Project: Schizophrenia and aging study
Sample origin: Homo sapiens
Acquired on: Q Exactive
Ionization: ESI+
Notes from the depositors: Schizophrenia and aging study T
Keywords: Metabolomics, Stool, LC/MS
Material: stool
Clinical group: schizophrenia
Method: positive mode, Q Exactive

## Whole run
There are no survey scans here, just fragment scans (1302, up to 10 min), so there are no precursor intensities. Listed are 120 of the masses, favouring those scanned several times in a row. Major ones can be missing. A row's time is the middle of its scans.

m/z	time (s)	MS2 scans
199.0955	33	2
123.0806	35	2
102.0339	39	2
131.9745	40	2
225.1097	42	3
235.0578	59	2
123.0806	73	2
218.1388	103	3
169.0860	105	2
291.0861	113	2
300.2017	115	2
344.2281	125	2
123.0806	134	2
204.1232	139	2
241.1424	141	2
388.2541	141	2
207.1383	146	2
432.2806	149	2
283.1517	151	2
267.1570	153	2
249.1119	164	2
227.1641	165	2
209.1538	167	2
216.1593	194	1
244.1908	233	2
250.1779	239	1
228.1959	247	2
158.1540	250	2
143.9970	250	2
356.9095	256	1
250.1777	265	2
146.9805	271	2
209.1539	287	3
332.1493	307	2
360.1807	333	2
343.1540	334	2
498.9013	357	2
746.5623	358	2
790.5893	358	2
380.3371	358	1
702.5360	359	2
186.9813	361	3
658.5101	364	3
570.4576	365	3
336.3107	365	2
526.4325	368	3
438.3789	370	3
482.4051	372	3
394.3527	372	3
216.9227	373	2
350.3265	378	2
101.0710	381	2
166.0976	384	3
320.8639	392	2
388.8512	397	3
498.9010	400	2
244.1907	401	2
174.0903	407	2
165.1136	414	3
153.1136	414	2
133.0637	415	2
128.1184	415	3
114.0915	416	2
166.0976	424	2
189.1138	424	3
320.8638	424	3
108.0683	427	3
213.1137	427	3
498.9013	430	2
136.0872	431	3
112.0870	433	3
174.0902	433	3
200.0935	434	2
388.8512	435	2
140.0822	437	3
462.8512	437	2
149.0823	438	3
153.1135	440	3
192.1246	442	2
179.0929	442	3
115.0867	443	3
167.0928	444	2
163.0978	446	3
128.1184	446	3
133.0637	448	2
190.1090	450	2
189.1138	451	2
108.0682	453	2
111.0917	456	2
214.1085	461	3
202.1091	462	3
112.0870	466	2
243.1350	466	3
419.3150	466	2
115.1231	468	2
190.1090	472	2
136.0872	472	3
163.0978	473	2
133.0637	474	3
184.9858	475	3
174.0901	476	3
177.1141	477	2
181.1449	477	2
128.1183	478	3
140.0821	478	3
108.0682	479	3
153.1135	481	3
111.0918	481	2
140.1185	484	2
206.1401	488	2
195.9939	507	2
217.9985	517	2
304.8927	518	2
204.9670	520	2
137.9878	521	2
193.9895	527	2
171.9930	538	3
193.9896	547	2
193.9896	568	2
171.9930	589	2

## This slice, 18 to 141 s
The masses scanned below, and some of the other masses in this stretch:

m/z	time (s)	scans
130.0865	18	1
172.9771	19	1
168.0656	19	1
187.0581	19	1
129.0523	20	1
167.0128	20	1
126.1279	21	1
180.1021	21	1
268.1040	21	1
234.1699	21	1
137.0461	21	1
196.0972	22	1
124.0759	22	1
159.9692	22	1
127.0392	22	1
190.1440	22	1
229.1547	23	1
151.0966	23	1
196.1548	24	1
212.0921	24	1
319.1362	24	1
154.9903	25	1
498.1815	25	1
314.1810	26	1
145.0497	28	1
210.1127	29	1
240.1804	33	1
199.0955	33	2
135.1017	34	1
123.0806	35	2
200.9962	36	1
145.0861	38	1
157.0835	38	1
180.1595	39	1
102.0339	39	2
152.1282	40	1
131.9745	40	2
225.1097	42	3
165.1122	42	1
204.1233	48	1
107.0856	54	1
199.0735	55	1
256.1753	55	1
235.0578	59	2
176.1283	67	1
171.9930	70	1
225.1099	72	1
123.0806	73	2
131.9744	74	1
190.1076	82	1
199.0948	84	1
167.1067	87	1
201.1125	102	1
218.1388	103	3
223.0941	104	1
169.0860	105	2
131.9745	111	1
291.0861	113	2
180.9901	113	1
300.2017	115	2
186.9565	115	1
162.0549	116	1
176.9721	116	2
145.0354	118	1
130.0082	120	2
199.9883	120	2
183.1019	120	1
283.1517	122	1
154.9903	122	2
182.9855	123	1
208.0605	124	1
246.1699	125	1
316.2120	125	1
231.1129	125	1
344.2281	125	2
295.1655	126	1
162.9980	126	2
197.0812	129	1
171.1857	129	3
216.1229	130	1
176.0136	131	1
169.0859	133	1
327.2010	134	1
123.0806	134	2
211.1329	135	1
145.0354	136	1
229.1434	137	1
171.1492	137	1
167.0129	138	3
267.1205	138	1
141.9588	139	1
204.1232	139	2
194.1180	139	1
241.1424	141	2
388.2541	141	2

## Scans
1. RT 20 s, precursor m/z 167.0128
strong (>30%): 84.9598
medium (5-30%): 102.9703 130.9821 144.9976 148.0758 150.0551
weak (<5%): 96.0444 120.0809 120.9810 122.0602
Reads as inorganic or metal-containing ion. This scan alone may not settle the call. (p = 0.78)

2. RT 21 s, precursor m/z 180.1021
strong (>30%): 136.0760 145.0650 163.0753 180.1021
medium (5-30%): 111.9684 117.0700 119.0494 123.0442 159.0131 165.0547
Tentatively Salsolinol, CC1NCCc2cc(O)c(O)cc21 or a related isomer (C10H13NO2, [M+H]+). (p = 0.68).
Ranked candidates for C10H13NO2 [M+H]+: Salsolinol, CC1NCCc2cc(O)c(O)cc21 26%; ADTN, NC1CCc2cc(O)c(O)cc2C1 5%; none of these 69%
Assigned peaks: 117.0700 = C9H9+ (CH5NO2 lost); 119.0494 = C8H7O+ (C2H7NO lost); 123.0442 = C7H7O2+ (C3H7N lost); 136.0760 = C8H10NO+ (C2H4O lost); 145.0650 = C10H9O+ (H2O + NH3 lost); 163.0753 = C10H11O2+ (NH3 lost); 180.1021 = C10H14NO2+ (precursor)

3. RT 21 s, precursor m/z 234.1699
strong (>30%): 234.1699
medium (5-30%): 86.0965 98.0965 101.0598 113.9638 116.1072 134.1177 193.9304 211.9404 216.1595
C11H24NO4+; most likely C11H23NO4 as [M+H]+. No structure assigned. (p = 0.80).
Assigned peaks: 86.0965 = C5H12N+ (C6H12O4 lost); 98.0965 = C6H12N+ (C5H12O4 lost); 101.0598 = C5H9O2+ (C6H15NO2 lost); 116.1072 = C6H14NO+ (C5H10O3 lost); 134.1177 = C6H16NO2+ (C5H8O2 lost); 216.1595 = C11H22NO3+ (H2O lost); 234.1699 = C11H24NO4+ (precursor)

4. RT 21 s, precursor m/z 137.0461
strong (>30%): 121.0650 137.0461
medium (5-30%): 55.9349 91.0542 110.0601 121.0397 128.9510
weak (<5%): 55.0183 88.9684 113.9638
Best ion formula, uncertain: C5H5N4O+.

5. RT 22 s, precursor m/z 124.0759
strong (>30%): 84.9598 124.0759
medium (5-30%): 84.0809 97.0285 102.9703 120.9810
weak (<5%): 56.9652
The ion is C7H10NO+. This scan alone may not settle the call. Much of the strong signal is not assigned to this ion.

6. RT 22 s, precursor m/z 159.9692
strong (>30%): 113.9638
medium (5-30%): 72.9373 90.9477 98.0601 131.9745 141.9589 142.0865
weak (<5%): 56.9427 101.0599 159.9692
Reads as inorganic or metal-containing ion. (p = 0.80)

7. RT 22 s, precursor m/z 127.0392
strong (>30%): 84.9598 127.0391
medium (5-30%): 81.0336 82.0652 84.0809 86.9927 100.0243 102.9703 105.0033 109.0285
Losses from the precursor: H2O to 109.0285, CH2O2 to 81.0336. Fragments with one fitting formula: 109.0285 C6H5O2+, 81.0336 C5H5O+.

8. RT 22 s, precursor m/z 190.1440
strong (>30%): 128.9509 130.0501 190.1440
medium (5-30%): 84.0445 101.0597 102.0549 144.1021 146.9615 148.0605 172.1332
C9H20NO3+; most likely C9H19NO3 as [M+H]+. No structure assigned.

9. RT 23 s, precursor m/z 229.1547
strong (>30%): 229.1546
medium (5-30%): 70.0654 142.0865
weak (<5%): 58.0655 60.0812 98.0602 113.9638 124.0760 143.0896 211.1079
C11H21N2O3+; most likely C11H20N2O3 as [M+H]+. No structure assigned. (p = 0.78).
Assigned peaks: 58.0655 = C3H8N+ (C8H13NO3 lost); 60.0812 = C3H10N+ (C8H11NO3 lost); 70.0654 = C4H8N+ (C7H13NO3 lost); 98.0602 = C5H8NO+ (C6H13NO2 lost); 124.0760 = C7H10NO+ (C4H11NO2 lost); 142.0865 = C7H12NO2+ (C4H9NO lost); 229.1546 = C11H21N2O3+ (precursor)

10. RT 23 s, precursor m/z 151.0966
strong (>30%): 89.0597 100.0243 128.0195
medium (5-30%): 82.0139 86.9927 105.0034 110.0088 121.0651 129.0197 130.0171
The ion is C6H15O4+. Much of the strong signal is not assigned to this ion.

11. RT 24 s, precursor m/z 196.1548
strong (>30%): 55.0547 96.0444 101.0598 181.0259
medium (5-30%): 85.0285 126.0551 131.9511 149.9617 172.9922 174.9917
Best ion formula, uncertain: C8H22NO4+. The call may need more than this one scan. Much of the strong signal is not assigned to this ion.

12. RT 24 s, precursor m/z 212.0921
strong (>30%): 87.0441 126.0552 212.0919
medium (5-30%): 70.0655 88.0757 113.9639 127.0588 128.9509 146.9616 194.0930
C10H14NO4+; most likely C10H13NO4 as [M+H]+. No structure assigned. (p = 0.74).
Ranked candidates for C10H13NO4 [M+H]+: 4-(3-hydroxy-2-methyl-4-oxo-1-pyridinyl)butanoic acid, Cc1c(O)c(=O)ccn1CCCC(=O)O 18%; 4-[5-hydroxy-2-(hydroxymethyl)pyridin-1-ium-1-yl]butanoate, O=C([O-])CCC[n+]1cc(O)ccc1CO 4%; none of these 78%
Assigned peaks: 70.0655 = C4H8N+ (C6H6O4 lost); 87.0441 = C4H7O2+ (C6H7NO2 lost); 88.0757 = C4H10NO+ (C6H4O3 lost); 126.0552 = C6H8NO2+ (C4H6O2 lost); 212.0919 = C10H14NO4+ (precursor)

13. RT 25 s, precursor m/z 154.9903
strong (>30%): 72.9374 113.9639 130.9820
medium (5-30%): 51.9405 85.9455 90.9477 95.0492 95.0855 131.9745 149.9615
Reads as inorganic or metal-containing ion. (p = 0.80)

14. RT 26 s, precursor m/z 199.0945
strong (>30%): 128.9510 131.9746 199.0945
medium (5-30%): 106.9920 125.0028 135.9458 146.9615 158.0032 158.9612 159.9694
No confident match or formula.

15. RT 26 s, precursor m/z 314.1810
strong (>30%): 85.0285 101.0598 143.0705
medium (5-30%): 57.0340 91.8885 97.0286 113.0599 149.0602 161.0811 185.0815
C12H28NO8+; most likely C12H24O8 as [M+NH4]+. No structure assigned. (p = 0.77).
Assigned peaks: 57.0340 = C3H5O+; 85.0285 = C4H5O2+; 97.0286 = C5H5O2+; 101.0598 = C5H9O2+; 113.0599 = C6H9O2+; 143.0705 = C7H11O3+; 149.0602 = C9H9O2+; 161.0811 = C7H13O4+; 185.0815 = C9H13O4+

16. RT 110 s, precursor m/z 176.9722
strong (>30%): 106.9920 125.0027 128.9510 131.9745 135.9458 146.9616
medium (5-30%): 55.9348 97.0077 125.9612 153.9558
Reads as inorganic or metal-containing ion. (p = 0.80)

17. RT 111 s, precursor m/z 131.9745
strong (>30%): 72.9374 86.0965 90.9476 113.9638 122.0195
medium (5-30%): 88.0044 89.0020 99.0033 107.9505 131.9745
Probably not a sample metabolite as such: iron adduct ion, FeC2H6NO2+. (p = 0.97)

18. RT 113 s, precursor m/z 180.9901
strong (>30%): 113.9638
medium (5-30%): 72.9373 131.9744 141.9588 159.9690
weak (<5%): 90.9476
Reads as inorganic or metal-containing ion. This scan alone may not settle the call. (p = 0.78)

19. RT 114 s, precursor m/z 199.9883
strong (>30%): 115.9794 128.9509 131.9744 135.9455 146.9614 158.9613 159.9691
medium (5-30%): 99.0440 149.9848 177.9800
Reads as inorganic or metal-containing ion. (p = 0.80)

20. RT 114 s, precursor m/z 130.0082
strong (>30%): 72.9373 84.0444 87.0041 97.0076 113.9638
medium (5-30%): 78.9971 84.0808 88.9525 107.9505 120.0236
Not annotated.

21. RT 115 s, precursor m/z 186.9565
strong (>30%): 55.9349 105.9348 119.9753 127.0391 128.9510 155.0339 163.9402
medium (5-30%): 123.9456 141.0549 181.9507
Probably not a sample metabolite as such: iron adduct ion, FeC4H5NO4+. (p = 0.87)

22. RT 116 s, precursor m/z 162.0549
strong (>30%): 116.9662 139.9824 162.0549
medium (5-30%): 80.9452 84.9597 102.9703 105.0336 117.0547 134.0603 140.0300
Probably not a sample metabolite as such: magnesium adduct ion, MgC3H12N3OS+. (p = 0.56)

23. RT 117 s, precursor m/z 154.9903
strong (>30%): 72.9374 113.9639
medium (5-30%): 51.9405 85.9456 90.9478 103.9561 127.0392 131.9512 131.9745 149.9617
Reads as inorganic or metal-containing ion. (p = 0.80)

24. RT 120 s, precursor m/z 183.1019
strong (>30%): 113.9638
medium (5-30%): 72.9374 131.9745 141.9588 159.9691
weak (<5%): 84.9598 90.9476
Reads as inorganic or metal-containing ion. (p = 0.80)

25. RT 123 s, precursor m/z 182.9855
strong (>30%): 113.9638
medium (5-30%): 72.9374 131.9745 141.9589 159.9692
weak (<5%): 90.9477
Reads as inorganic or metal-containing ion. (p = 0.80)

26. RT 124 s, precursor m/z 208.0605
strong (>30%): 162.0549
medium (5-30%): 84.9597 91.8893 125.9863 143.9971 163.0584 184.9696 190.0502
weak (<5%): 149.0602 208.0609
C10H10NO4+; most likely C10H9NO4 as [M+H]+. No structure assigned. This scan alone may not settle the call. (p = 0.70).
Assigned peaks: 149.0602 = C9H9O2+ (CHNO2 lost); 162.0549 = C9H8NO2+ (CH2O2 lost); 190.0502 = C10H8NO3+ (H2O lost); 208.0609 = C10H10NO4+ (precursor)

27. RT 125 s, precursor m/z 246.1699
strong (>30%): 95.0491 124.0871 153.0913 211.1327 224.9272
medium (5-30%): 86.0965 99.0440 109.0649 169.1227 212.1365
Best ion formula, uncertain: C12H24NO4+. This scan alone may not settle the call. (p = 0.82).
Assigned peaks: 86.0965 = C5H12N+ (C7H12O4 lost); 95.0491 = C6H7O+; 99.0440 = C5H7O2+ (C7H17NO2 lost); 109.0649 = C7H9O+; 153.0913 = C9H13O2+; 169.1227 = C10H17O2+ (C2H7NO2 lost); 211.1327 = C12H19O3+ (H2O + NH3 lost)

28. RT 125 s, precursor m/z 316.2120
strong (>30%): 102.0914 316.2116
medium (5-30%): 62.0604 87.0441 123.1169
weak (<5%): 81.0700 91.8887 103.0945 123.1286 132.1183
C16H30NO5+; most likely C16H29NO5 as [M+H]+. No structure assigned. This scan alone may not settle the call. (p = 0.85).
Ranked candidates for C16H29NO5 [M+H]+: COC(=O)CCC(=O)OCCN1C(C)(C)CC(O)CC1(C)C 9%; CC1(C)CC(OC(=O)CCCC(=O)O)CC(C)(C)N1CCO (in silico) 3%; none of these 88%
Assigned peaks: 62.0604 = C2H8NO+; 81.0700 = C6H9+; 87.0441 = C4H7O2+; 102.0914 = C5H12NO+; 123.1169 = C9H15+ (C7H15NO5 lost); 316.2116 = C16H30NO5+ (precursor)

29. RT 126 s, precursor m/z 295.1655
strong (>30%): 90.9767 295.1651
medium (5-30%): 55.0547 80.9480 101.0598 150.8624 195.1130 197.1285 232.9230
The ion is C15H23N2O4+. This scan alone may not settle the call.

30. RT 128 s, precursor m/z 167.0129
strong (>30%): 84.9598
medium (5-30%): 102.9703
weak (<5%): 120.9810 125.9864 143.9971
Reads as inorganic or metal-containing ion. (p = 0.80)

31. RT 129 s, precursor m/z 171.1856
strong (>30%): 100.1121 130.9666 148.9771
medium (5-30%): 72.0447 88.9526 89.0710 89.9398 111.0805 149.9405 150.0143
Best ion formula, uncertain: C10H23N2+. This scan alone may not settle the call. Much of the strong signal is not assigned to this ion.

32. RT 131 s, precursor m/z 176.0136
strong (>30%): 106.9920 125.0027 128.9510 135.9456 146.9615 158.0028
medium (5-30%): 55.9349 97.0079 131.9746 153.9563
Reads as inorganic or metal-containing ion. This scan alone may not settle the call. (p = 0.78)

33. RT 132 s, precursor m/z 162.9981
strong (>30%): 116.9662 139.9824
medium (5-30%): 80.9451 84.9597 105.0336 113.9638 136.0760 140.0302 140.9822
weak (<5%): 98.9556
Reads as inorganic or metal-containing ion. (p = 0.80)

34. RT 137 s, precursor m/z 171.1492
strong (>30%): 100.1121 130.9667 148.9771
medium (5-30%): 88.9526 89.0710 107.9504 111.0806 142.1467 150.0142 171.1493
C9H19N2O+; most likely C9H18N2O as [M+H]+. No structure assigned. (p = 0.80).
Assigned peaks: 89.0710 = C3H9N2O+ (C6H10 lost); 100.1121 = C6H14N+ (C3H5NO lost); 111.0806 = C7H11O+ (C2H8N2 lost); 171.1493 = C9H19N2O+ (precursor)

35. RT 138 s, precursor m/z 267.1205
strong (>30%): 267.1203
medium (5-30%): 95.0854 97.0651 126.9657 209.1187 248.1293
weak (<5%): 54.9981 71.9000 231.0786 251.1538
Best ion formula, uncertain: C12H20NaO5+. This scan alone may not settle the call.

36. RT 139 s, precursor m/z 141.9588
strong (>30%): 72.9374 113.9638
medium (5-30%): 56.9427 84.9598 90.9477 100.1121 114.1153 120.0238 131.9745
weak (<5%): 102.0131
Reads as inorganic or metal-containing ion. (p = 0.80)

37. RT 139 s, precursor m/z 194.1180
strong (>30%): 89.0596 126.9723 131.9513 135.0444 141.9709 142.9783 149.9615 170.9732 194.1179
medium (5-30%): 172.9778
Best ion formula, uncertain: C11H16NO2+. This scan alone may not settle the call. Much of the strong signal is not assigned to this ion.

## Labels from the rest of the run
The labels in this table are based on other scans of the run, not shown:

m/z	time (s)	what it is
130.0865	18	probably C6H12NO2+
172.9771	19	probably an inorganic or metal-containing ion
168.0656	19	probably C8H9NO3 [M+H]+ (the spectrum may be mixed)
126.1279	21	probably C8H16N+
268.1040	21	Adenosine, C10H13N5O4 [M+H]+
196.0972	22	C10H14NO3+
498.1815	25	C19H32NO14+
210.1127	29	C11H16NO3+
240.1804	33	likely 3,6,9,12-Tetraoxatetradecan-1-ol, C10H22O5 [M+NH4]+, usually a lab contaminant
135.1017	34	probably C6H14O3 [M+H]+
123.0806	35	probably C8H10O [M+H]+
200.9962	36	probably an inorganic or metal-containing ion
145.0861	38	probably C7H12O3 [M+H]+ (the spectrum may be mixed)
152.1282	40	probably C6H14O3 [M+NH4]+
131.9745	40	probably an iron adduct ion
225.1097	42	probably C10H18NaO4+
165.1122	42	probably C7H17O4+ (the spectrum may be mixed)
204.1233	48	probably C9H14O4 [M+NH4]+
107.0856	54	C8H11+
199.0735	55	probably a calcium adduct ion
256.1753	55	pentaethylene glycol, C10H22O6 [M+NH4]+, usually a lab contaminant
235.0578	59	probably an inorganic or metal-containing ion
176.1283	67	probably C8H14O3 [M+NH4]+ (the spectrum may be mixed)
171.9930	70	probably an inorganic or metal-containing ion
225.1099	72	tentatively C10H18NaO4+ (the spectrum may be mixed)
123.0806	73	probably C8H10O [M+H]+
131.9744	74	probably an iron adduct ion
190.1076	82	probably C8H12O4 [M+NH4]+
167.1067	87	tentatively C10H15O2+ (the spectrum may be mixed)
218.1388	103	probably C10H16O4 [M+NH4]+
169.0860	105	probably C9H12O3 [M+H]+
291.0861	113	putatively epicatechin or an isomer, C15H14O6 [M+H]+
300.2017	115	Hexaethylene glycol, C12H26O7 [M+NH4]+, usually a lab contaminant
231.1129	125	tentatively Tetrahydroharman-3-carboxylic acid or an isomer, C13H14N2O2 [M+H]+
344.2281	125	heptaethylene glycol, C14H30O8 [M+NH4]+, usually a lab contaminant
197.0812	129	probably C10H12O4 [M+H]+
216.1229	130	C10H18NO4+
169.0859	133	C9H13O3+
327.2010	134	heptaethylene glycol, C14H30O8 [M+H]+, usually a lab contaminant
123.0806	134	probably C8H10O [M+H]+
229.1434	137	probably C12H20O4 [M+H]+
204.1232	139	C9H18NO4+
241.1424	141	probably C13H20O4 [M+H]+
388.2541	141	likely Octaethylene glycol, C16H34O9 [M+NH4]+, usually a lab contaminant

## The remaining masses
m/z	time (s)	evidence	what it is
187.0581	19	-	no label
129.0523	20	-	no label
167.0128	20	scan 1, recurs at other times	probably an inorganic or metal-containing ion (perhaps background, or a peak's tail)
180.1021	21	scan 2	tentatively Salsolinol or an isomer, C10H13NO2 [M+H]+
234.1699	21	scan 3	probably C11H23NO4 [M+H]+
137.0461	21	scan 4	tentatively C5H5N4O+
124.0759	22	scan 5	probably C7H10NO+ (the spectrum may be mixed)
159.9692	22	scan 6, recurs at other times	probably an inorganic or metal-containing ion (perhaps background, or a peak's tail)
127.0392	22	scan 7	no label
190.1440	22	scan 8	probably C9H19NO3 [M+H]+
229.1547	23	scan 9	probably C11H20N2O3 [M+H]+
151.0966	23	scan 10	probably C6H15O4+ (the spectrum may be mixed)
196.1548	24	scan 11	tentatively C8H22NO4+ (the spectrum may be mixed)
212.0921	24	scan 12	probably C10H13NO4 [M+H]+
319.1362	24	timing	probably [M+Na]+ of the molecule that gives 314.1810 (C12H24O8)
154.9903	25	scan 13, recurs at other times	probably an inorganic or metal-containing ion (perhaps background, or a peak's tail)
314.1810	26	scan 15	probably C12H24O8 [M+NH4]+
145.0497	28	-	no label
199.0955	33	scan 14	no label
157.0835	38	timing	probably [M+Na]+ of the molecule that gives 135.1017 (C6H14O3)
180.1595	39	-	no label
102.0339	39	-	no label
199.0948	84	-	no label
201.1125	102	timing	probably [M+H]+ of the molecule that gives 218.1388 (C10H16O4)
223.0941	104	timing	probably [M+Na]+ of the molecule that gives 218.1388 (C10H16O4)
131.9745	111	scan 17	probably an iron adduct ion
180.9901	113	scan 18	probably an inorganic or metal-containing ion
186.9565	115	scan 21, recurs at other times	probably an iron adduct ion (perhaps background, or a peak's tail)
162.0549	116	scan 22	probably a magnesium adduct ion
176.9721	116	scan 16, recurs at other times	probably an inorganic or metal-containing ion (perhaps background, or a peak's tail)
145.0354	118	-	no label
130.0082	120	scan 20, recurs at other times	no label (perhaps background, or a peak's tail)
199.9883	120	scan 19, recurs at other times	probably an inorganic or metal-containing ion (perhaps background, or a peak's tail)
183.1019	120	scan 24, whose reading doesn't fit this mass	no label
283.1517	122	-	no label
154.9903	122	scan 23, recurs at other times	probably an inorganic or metal-containing ion (perhaps background, or a peak's tail)
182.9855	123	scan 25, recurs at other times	probably an inorganic or metal-containing ion (perhaps background, or a peak's tail)
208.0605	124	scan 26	probably C10H9NO4 [M+H]+
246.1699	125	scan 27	tentatively C12H24NO4+
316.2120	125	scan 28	probably C16H29NO5 [M+H]+
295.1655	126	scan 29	probably C15H23N2O4+
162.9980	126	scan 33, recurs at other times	probably an inorganic or metal-containing ion (perhaps background, or a peak's tail)
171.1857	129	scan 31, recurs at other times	tentatively C10H23N2+ (the spectrum may be mixed) (perhaps background, or a peak's tail)
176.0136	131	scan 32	probably an inorganic or metal-containing ion
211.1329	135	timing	probably [M+H-H2O]+ of the molecule that gives 229.1434 (C12H20O4)
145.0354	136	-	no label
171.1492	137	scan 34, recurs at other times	probably C9H18N2O [M+H]+ (perhaps background, or a peak's tail)
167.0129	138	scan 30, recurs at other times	probably an inorganic or metal-containing ion (perhaps background, or a peak's tail)
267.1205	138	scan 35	tentatively C12H20NaO5+
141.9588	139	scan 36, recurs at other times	probably an inorganic or metal-containing ion (perhaps background, or a peak's tail)
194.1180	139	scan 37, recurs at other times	tentatively C11H16NO2+ (the spectrum may be mixed) (perhaps background, or a peak's tail)

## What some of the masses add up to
- At 26 s, 2 masses probably come from one molecule, C12H24O8: 314.1810 [M+NH4]+ and 319.1362 [M+Na]+.
- At 34 s, 2 masses probably come from one molecule, C6H14O3: 135.1017 [M+H]+ and 157.0835 [M+Na]+.
- At 103 s, 3 masses probably come from one molecule, C10H16O4: 218.1388 [M+NH4]+, 201.1125 [M+H]+ and 223.0941 [M+Na]+.
- At 137 s, 2 masses probably come from one molecule, C12H20O4: 229.1434 [M+H]+ and 211.1329 [M+H-H2O]+.